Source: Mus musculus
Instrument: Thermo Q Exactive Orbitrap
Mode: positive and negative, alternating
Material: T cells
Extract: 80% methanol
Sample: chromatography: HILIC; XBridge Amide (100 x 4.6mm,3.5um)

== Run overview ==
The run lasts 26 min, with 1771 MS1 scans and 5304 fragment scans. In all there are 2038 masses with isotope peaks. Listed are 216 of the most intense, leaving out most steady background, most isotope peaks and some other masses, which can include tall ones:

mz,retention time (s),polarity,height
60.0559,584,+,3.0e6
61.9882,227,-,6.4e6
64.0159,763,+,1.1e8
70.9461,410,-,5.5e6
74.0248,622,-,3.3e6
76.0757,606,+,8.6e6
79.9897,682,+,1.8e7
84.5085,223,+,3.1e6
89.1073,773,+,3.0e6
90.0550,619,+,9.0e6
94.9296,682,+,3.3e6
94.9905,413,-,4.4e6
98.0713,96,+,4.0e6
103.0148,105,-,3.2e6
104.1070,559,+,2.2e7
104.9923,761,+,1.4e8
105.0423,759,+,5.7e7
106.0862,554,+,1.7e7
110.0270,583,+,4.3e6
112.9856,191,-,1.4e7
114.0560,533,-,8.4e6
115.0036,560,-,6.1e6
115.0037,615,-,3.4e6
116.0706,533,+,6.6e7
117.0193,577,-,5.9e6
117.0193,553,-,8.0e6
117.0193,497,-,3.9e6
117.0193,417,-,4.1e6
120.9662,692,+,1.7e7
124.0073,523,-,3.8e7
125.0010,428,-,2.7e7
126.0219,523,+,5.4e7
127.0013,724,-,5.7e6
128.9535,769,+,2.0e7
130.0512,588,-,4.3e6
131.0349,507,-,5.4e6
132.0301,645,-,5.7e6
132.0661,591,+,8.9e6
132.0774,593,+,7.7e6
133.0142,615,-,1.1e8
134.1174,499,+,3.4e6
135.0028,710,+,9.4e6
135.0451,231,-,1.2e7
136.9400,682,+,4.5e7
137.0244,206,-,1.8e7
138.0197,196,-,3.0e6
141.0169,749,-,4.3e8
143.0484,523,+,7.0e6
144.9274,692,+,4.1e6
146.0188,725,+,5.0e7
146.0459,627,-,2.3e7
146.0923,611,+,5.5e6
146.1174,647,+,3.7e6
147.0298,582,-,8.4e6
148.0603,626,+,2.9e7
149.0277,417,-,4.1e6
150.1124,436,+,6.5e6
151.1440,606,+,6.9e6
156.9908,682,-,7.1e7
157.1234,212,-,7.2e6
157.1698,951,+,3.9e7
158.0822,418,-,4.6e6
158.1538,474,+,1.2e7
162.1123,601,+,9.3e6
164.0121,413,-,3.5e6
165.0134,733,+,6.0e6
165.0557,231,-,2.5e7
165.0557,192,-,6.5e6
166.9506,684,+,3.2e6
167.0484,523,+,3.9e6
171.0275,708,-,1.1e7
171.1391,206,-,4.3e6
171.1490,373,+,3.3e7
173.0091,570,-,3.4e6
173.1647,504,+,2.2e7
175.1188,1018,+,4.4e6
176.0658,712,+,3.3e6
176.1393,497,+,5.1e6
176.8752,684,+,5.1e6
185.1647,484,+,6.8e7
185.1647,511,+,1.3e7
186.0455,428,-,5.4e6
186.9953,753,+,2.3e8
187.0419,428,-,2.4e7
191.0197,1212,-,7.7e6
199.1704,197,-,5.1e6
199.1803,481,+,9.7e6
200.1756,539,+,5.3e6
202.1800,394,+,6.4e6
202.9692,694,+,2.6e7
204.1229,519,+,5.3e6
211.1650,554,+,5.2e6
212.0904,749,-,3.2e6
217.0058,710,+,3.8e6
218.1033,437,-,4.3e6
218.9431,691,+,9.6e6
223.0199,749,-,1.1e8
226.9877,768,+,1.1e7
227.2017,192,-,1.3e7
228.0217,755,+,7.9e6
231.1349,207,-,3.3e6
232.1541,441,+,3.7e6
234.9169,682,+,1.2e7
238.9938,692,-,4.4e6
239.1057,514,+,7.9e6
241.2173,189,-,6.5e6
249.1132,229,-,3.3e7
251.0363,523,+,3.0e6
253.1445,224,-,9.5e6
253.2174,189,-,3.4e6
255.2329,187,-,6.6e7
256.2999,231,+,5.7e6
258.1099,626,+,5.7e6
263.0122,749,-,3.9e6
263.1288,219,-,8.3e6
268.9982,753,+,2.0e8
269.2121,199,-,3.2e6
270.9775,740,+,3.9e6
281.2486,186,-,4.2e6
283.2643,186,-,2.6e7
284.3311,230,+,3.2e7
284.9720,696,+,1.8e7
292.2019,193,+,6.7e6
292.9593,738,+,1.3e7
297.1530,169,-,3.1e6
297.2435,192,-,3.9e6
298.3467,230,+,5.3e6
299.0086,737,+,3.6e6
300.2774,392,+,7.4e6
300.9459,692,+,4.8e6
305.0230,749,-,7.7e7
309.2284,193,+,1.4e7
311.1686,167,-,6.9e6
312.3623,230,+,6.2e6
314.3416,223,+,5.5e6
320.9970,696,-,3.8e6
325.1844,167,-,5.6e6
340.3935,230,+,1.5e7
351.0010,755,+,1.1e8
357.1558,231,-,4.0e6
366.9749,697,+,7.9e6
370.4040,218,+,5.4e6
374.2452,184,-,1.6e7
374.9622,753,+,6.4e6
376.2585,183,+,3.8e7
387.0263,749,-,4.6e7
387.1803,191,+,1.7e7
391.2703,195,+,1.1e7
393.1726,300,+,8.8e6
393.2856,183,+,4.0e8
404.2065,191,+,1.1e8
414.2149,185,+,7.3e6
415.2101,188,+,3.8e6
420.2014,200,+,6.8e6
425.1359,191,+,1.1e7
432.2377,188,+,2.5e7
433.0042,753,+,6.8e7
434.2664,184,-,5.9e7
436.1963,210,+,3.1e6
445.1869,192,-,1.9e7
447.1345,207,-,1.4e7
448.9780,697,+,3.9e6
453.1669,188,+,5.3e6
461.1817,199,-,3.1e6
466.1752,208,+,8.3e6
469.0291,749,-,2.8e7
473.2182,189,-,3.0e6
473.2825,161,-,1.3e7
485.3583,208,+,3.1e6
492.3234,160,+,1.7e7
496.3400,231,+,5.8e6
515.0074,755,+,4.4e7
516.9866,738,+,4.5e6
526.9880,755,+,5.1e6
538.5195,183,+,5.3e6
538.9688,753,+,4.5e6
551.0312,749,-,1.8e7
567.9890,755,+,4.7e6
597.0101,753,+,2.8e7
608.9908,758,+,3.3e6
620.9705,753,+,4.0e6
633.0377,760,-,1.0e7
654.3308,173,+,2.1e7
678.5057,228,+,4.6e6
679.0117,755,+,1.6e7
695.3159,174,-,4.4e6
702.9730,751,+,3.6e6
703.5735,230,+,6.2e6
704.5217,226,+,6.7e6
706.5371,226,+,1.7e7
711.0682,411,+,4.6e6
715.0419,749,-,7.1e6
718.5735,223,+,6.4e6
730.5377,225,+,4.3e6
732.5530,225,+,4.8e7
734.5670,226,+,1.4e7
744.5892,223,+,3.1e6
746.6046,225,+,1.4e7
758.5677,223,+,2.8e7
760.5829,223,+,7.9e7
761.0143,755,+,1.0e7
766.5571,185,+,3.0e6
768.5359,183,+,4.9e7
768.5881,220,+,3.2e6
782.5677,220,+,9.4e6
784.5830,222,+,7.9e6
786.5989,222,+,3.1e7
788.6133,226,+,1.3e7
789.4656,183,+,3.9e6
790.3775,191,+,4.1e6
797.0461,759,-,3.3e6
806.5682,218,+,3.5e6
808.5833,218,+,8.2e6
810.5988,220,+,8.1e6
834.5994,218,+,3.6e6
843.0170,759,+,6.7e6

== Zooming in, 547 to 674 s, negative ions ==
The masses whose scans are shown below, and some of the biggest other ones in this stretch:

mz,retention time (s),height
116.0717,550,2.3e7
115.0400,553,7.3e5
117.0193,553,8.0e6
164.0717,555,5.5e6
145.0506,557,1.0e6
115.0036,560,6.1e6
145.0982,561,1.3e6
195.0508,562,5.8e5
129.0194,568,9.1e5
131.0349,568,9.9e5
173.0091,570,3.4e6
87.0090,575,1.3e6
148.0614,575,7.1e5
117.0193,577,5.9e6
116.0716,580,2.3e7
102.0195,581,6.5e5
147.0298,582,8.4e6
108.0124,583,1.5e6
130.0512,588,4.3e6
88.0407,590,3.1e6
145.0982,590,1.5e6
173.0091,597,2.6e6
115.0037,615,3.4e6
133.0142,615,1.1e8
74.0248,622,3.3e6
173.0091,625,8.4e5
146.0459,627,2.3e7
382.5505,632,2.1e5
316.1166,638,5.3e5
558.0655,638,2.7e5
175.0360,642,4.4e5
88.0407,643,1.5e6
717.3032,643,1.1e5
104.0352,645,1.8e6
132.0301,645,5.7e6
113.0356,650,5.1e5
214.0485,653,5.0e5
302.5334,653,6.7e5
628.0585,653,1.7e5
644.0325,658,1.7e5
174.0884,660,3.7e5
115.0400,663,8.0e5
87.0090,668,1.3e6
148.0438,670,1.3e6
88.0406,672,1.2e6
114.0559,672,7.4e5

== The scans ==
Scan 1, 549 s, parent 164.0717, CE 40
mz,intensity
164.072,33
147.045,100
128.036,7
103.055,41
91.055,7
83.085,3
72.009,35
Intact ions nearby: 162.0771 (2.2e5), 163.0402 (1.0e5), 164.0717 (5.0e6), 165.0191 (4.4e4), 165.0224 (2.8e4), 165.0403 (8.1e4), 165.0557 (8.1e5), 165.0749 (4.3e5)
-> [M-H]- of C9H11NO2, probably Phenylalanine, NC(Cc1ccccc1)C(=O)O. Class: Carboxylic acids and derivatives.
Annotated peaks:
- 164.072 precursor
- 147.045 C9H7O2- (loss of NH3)
- 103.055 C8H7- (loss of CH3NO2)
- 91.055 C7H7- (*Cc1ccccc1)
- 72.009 C2H2NO2- (loss of C7H8)
Candidates for C9H11NO2 [M-H]-, with the chance of each:
- Phenylalanine, NC(Cc1ccccc1)C(=O)O (0.73)
- none of these (0.27)

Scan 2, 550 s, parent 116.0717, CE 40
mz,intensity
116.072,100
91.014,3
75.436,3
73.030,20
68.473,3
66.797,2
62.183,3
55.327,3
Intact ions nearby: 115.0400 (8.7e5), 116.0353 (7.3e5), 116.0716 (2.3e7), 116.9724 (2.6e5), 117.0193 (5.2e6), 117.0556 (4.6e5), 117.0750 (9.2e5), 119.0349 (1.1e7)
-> The ion is C5H10NO2-. A better scan would help confirm this.
Annotated peaks:
- 116.072 precursor
- 73.030 C3H5O2- (loss of C2H5N)

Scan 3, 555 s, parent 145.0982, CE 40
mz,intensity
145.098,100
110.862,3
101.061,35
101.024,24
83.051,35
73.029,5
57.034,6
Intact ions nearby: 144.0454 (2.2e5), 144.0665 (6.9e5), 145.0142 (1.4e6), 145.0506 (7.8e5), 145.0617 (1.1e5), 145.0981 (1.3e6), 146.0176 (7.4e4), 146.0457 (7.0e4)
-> Likely formula C6H14N2O2 ([M-H]-, ion C6H13N2O2-).
Annotated peaks:
- 145.098 precursor
- 101.061 C5H9O2- (loss of CH4N2)
- 83.051 C5H7O- (loss of CH6N2O)
- 73.029 C3H5O2- (loss of C3H8N2)
- 57.034 C3H5O- (loss of C3H8N2O)

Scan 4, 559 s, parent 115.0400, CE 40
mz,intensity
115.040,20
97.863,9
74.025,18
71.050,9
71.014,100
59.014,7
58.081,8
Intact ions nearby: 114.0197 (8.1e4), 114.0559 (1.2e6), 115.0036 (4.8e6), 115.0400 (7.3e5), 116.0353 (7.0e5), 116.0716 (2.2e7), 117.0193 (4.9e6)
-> Likely formula C5H8O3 ([M-H]-, ion C5H7O3-).
Annotated peaks:
- 115.040 precursor
- 71.050 C4H7O- (loss of CO2)
- 71.014 C3H3O2- (loss of C2H4O)
- 59.014 C2H3O2- (loss of C3H4O)
Candidates for C5H8O3 [M-H]-, with the chance of each:
- 3-ethenoxypropanoic acid, C=COCCC(=O)O (0.08)
- 3-hydroxycyclobutane-1-carboxylic acid, O=C(O)C1CC(O)C1 (0.05)
- 4-methyloxetane-2-carboxylic acid, CC1CC(C(=O)O)O1 (0.04)
- 3-hydroxy-2-methylidenebutanoic acid, C=C(C(=O)O)C(C)O (0.03)
- none of these (0.80)

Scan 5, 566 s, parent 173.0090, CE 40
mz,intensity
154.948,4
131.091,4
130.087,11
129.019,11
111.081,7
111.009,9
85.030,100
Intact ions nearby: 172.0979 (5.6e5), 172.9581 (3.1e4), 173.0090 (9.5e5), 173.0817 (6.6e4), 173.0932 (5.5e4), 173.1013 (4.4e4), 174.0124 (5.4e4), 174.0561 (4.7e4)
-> The ion is C6H5O6-.
Annotated peaks:
- 129.019 C5H5O4- (loss of CO2)
- 111.009 C5H3O3- (loss of CH2O3)
- 85.030 C4H5O2- (loss of C2O4)

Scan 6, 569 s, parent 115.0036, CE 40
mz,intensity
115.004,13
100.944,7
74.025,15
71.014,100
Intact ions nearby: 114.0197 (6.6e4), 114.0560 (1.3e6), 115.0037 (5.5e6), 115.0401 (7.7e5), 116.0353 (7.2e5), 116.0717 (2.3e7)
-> Likely formula C4H4O4 ([M-H]-, ion C4H3O4-).
Annotated peaks:
- 115.004 precursor
- 71.014 C3H3O2- (loss of CO2)
Candidates for C4H4O4 [M-H]-, with the chance of each:
- Fumaric acid, O=C(O)C=CC(=O)O (0.39)
- 2-methyl-3-oxooxirane-2-carboxylic acid, CC1(C(=O)O)OC1=O (0.04)
- 3-hydroxy-4-oxobut-2-enoic acid, O=CC(O)=CC(=O)O (0.03)
- none of these (0.54)

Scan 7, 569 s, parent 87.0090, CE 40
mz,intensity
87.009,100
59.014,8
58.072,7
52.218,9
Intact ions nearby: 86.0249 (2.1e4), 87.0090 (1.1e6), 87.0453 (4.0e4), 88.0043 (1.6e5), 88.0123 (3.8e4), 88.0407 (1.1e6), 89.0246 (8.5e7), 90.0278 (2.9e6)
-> Tentative composition C3H3O3-. This ion alone may not settle the call.

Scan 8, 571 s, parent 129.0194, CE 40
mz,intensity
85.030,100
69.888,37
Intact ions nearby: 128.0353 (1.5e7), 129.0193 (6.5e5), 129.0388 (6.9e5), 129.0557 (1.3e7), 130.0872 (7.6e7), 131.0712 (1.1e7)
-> Comes out with scan 5, whose fragments include this mass, so it may be a piece formed before the scan. Without that clue: Likely formula C5H6O4 ([M-H]-, ion C5H5O4-). A better scan would help confirm this. The spectrum may be mixed.
Annotated peaks:
- 85.030 C4H5O2- (loss of CO2)
Candidates for C5H6O4 [M-H]-, with the chance of each:
- Itaconic acid, C=C(CC(=O)O)C(=O)O (0.29)
- Citraconic acid, CC(=CC(=O)O)C(=O)O (0.04)
- none of these (0.67)

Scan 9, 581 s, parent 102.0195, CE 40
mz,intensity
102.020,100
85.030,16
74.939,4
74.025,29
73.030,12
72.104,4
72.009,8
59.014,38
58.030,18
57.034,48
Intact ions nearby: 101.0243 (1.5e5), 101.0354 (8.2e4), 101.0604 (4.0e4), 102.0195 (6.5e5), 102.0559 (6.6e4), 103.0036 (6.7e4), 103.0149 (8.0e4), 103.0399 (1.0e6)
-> The ion is C3H4NO3-.
Annotated peaks:
- 102.020 precursor
- 74.025 C2H4NO2- (loss of CO)
- 72.009 C2H2NO2- (loss of CH2O)
- 59.014 C2H3O2- (loss of HNCO)
- 58.030 C2H4NO- (loss of CO2)

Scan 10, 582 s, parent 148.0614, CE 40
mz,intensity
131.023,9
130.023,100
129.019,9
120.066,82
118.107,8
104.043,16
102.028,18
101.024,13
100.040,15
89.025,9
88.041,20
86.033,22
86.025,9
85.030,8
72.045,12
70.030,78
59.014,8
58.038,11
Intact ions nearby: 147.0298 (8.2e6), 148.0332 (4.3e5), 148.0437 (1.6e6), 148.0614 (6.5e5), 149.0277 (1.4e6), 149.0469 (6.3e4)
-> The ion is C5H10NO4-. The spectrum may be mixed.
Annotated peaks:
- 120.066 C4H10NO3- (loss of CO)
- 101.024 C4H5O3- (loss of CH5NO)
- 100.040 C4H6NO2- (loss of CH4O2)
- 89.025 C3H5O3- (loss of C2H5NO)
- 88.041 C3H6NO2- (loss of C2H4O2)
- 86.025 C3H4NO2- (loss of C2H6O2)
- 85.030 C4H5O2- (loss of CH5NO2)
- 72.045 C3H6NO- (loss of C2H4O3)
- 70.030 C3H4NO- (loss of C2H6O3)
- 59.014 C2H3O2- (loss of C3H7NO2)

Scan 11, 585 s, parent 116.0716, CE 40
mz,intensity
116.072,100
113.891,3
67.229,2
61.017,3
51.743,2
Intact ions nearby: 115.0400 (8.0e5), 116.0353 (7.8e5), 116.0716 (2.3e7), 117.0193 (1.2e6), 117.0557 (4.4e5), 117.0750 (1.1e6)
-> The ion is C5H10NO2-. A better scan would help confirm this.

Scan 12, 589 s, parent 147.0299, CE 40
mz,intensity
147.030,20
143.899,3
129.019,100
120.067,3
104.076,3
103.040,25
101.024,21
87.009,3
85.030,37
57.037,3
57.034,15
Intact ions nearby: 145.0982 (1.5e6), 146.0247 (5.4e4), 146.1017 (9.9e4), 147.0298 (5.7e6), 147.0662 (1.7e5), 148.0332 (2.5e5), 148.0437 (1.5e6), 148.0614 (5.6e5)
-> C5H8O5, seen as [M-H]-. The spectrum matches 2-Hydroxyglutaric acid, O=C(O)CCC(O)C(=O)O (MSI level 2). Ambiguous: 3-Hydroxyglutaric acid (O=C(O)CC(O)CC(=O)O) fits too. Class: Organic acids and derivatives > Hydroxy acids and derivatives.
Annotated peaks:
- 147.030 precursor
- 129.019 C5H5O4- (loss of H2O)
- 103.040 C4H7O3- (loss of CO2)
- 101.024 C4H5O3- (loss of CH2O2)
- 85.030 C4H5O2- (loss of CH2O3)
- 57.034 C3H5O- (loss of C2H2O4)

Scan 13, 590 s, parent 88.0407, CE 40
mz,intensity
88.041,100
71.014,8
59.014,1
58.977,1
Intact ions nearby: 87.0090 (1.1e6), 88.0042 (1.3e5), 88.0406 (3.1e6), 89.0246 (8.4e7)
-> Likely formula C3H7NO2 ([M-H]-, ion C3H6NO2-).
Annotated peaks:
- 88.041 precursor
- 71.014 C3H3O2- (loss of NH3)
- 59.014 C2H3O2- (loss of CH3N)
Candidates for C3H7NO2 [M-H]-, with the chance of each:
- Alanine, CC(N)C(=O)O (0.30)
- beta-Alanine, NCCC(=O)O (0.04)
- none of these (0.66)

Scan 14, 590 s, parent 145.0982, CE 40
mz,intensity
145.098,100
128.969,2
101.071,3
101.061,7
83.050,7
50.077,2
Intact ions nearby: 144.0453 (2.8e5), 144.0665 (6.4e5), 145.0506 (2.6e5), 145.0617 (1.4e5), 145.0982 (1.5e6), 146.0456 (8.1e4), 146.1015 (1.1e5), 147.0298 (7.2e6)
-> Likely formula C6H14N2O2 ([M-H]-, ion C6H13N2O2-).
Annotated peaks:
- 145.098 precursor
- 101.071 C4H9N2O- (loss of C2H4O)
- 101.061 C5H9O2- (loss of CH4N2)
- 83.050 C5H7O- (loss of CH6N2O)

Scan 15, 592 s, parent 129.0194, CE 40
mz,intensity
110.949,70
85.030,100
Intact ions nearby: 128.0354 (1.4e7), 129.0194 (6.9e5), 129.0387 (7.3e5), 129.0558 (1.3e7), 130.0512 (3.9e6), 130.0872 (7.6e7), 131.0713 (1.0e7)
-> This mass peaks at the same time as that of scan 5, which has this ion among its fragments, so it may be a piece formed before the scan. Without that clue: Likely formula C5H6O4 ([M-H]-, ion C5H5O4-). A better scan would help confirm this. The spectrum may be mixed.
Annotated peaks:
- 85.030 C4H5O2- (loss of CO2)
Candidates for C5H6O4 [M-H]-, with the chance of each:
- Citraconic acid, CC(=CC(=O)O)C(=O)O (0.06)
- Itaconic acid, C=C(CC(=O)O)C(=O)O (0.04)
- none of these (0.90)

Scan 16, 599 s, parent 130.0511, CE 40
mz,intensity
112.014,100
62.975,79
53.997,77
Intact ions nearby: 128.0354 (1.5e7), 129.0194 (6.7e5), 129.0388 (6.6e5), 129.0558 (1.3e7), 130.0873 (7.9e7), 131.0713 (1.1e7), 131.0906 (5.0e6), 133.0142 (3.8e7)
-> Tentative composition C5H8NO3-. The spectrum may be mixed.

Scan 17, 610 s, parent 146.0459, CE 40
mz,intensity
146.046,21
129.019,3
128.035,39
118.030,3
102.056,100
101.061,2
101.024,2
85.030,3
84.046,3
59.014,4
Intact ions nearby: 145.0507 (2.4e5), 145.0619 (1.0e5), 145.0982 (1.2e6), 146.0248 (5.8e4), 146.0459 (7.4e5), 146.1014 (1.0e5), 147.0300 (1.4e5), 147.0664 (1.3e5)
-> The ion is C5H8NO4-. Class: Carboxylic acids and derivatives.
Annotated peaks:
- 146.046 precursor
- 128.035 C5H6NO3- (loss of H2O)
- 102.056 C4H8NO2- (loss of CO2)
- 59.014 C2H3O2- (loss of C3H5NO2)

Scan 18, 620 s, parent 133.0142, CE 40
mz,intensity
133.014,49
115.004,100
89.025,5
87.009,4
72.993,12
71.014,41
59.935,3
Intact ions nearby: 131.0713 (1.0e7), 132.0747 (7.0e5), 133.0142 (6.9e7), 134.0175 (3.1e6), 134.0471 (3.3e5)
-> The ion is C4H5O5-. Class: Hydroxy acids and derivatives.
Annotated peaks:
- 133.014 precursor
- 115.004 C4H3O4- (loss of H2O)
- 89.025 C3H5O3- (loss of CO2)
- 72.993 C2HO3- (loss of C2H4O2)
- 71.014 C3H3O2- (loss of CH2O3)

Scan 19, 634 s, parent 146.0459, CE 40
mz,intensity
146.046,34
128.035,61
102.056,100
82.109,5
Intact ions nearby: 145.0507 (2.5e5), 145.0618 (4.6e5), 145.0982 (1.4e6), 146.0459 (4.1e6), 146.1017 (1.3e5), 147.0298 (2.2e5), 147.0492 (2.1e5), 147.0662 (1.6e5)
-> The ion is C5H8NO4-.
Annotated peaks:
- 146.046 precursor
- 128.035 C5H6NO3- (loss of H2O)
- 102.056 C4H8NO2- (loss of CO2)

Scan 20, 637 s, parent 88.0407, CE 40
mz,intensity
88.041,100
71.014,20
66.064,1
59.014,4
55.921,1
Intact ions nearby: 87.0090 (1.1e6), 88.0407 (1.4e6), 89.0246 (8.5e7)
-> The ion is C3H6NO2-. Possibly formed in the source.
Annotated peaks:
- 88.041 precursor
- 71.014 C3H3O2- (loss of NH3)
- 59.014 C2H3O2- (loss of CH3N)

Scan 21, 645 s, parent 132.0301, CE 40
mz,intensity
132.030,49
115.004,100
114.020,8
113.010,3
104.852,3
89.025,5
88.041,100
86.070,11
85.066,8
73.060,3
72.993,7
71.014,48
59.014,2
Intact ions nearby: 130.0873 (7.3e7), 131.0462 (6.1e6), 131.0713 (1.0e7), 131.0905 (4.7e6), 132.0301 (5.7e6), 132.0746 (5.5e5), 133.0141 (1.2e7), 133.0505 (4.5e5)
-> [M-H]- of C4H7NO4: Aspartic acid, NC(CC(=O)O)C(=O)O. Class: Carboxylic acids and derivatives.
Annotated peaks:
- 132.030 precursor
- 115.004 C4H3O4- (loss of NH3)
- 114.020 C4H4NO3- (loss of H2O)
- 89.025 C3H5O3- (loss of HNCO)
- 88.041 C3H6NO2- (loss of CO2)
- 72.993 C2HO3- (loss of C2H5NO)
- 71.014 C3H3O2- (loss of CH3NO2)
Candidates for C4H7NO4 [M-H]-, with the chance of each:
- Aspartic acid, NC(CC(=O)O)C(=O)O (0.94)
- none of these (0.06)

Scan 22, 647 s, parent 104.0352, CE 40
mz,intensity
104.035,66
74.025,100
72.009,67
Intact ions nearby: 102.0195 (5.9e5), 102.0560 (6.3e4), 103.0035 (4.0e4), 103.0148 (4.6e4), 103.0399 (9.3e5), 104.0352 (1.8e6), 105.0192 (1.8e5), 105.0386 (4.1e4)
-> [M-H]- of C3H7NO3; best candidate, uncertain: SERINE, NC(CO)C(=O)O.
Annotated peaks:
- 104.035 precursor
- 74.025 C2H4NO2- (loss of CH2O)
- 72.009 C2H2NO2- (loss of CH4O)
Candidates for C3H7NO3 [M-H]-, with the chance of each:
- SERINE, NC(CO)C(=O)O (0.68)
- 2,3-dihydroxypropanamide, NC(=O)C(O)CO (0.08)
- 2-amino-2,3-dihydroxypropanal, NC(O)(C=O)CO (0.04)
- 2-nitrosopropane-1,3-diol, O=NC(CO)CO (0.04)
- none of these (0.16)

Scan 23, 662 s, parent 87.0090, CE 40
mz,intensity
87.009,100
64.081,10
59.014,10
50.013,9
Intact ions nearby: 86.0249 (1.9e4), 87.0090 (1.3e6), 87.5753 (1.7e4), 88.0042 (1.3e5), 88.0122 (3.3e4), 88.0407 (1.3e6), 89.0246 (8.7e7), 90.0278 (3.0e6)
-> Tentative composition C3H3O3-.

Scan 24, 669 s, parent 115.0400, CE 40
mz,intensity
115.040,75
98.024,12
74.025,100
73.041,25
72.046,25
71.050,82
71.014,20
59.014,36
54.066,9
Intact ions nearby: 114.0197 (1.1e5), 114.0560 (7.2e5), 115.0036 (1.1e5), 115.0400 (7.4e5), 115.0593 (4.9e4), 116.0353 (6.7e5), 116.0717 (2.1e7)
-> Likely formula C5H8O3 ([M-H]-, ion C5H7O3-).

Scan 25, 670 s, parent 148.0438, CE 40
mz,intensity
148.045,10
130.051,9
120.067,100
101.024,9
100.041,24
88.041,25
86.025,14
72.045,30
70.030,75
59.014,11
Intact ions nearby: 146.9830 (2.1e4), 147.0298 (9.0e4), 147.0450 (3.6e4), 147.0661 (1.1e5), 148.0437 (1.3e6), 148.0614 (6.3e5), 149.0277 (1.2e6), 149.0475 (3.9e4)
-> The ion is C5H10NO2S-. Class: Carboxylic acids and derivatives.
Annotated peaks:
- 148.045 precursor
- 100.041 C4H6NO2- (loss of CH4S)
- 88.041 C3H6NO2- (loss of C2H4S)
- 86.025 C3H4NO2- (loss of C2H6S)
- 72.045 C3H6NO- (loss of C2H4OS)
- 70.030 C3H4NO- (loss of C2H6OS)
- 59.014 C2H3O2- (loss of C3H7NS)

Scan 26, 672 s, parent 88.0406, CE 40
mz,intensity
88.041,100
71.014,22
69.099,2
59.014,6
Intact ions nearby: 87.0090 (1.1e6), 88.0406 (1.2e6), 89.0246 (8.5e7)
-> [M-H]- of C3H7NO2; a weak lead is beta-Alanine, NCCC(=O)O or something close to it.
Annotated peaks:
- 88.041 precursor
- 71.014 C3H3O2- (loss of NH3)
- 59.014 C2H3O2- (loss of CH3N)
Candidates for C3H7NO2 [M-H]-, with the chance of each:
- beta-Alanine, NCCC(=O)O (0.17)
- Alanine, CC(N)C(=O)O (0.17)
- Lactamide, CC(O)C(N)=O (0.04)
- none of these (0.62)

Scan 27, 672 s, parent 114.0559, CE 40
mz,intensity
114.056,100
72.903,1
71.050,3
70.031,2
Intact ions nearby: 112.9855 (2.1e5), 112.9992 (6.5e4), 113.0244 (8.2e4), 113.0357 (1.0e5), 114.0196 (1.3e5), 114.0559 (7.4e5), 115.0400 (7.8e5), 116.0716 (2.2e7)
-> Likely formula C5H9NO2 ([M-H]-, ion C5H8NO2-).
Annotated peaks:
- 114.056 precursor
- 71.050 C4H7O- (loss of HNCO)
- 70.031 C3H4NO- (loss of C2H4O)

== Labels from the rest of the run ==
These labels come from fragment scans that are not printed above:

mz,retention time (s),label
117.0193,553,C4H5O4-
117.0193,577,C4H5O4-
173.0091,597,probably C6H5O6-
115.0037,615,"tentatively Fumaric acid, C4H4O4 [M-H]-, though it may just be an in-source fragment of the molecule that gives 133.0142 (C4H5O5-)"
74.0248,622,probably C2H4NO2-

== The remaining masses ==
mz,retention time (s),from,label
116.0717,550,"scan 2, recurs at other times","probably C5H10NO2- (perhaps background, or a peak's tail)"
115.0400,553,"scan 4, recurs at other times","probably C5H8O3 [M-H]- (perhaps background, or a peak's tail)"
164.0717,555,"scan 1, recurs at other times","likely Phenylalanine, C9H11NO2 [M-H]- (perhaps background, or a peak's tail)"
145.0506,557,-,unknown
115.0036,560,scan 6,probably C4H4O4 [M-H]-
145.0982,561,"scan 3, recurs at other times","probably C6H14N2O2 [M-H]- (perhaps background, or a peak's tail)"
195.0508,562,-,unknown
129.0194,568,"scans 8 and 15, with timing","C5H5O4-, probably an in-source fragment of the molecule that gives 173.0091 (C6H5O6-)"
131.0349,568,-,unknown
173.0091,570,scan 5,C6H5O6-
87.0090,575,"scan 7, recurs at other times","tentatively C3H3O3- (perhaps background, or a peak's tail)"
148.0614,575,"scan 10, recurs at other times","C5H10NO4- (the spectrum may be mixed) (perhaps background, or a peak's tail)"
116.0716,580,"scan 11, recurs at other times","probably C5H10NO2- (perhaps background, or a peak's tail)"
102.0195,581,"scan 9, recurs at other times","C3H4NO3- (perhaps background, or a peak's tail)"
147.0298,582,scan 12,"putatively 2-Hydroxyglutaric acid or an isomer, C5H8O5 [M-H]-"
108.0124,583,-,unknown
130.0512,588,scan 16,tentatively C5H8NO3- (the spectrum may be mixed)
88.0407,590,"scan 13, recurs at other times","probably C3H7NO2 [M-H]- (perhaps background, or a peak's tail)"
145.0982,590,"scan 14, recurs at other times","probably C6H14N2O2 [M-H]- (perhaps background, or a peak's tail)"
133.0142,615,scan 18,C4H5O5-
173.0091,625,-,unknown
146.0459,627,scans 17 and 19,C5H8NO4-
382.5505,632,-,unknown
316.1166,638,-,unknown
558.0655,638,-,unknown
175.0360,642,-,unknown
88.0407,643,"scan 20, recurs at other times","C3H6NO2- (perhaps background, or a peak's tail)"
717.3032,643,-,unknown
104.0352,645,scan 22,"tentatively SERINE, C3H7NO3 [M-H]-"
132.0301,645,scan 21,"Aspartic acid, C4H7NO4 [M-H]-"
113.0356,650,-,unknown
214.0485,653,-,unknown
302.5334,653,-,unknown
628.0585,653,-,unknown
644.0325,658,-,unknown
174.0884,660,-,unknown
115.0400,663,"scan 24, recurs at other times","probably C5H8O3 [M-H]- (perhaps background, or a peak's tail)"
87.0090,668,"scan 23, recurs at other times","tentatively C3H3O3- (perhaps background, or a peak's tail)"
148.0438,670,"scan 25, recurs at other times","C5H10NO2S- (perhaps background, or a peak's tail)"
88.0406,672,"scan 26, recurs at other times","tentatively beta-Alanine or an isomer, C3H7NO2 [M-H]- (perhaps background, or a peak's tail)"
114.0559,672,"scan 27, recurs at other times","probably C5H9NO2 [M-H]- (perhaps background, or a peak's tail)"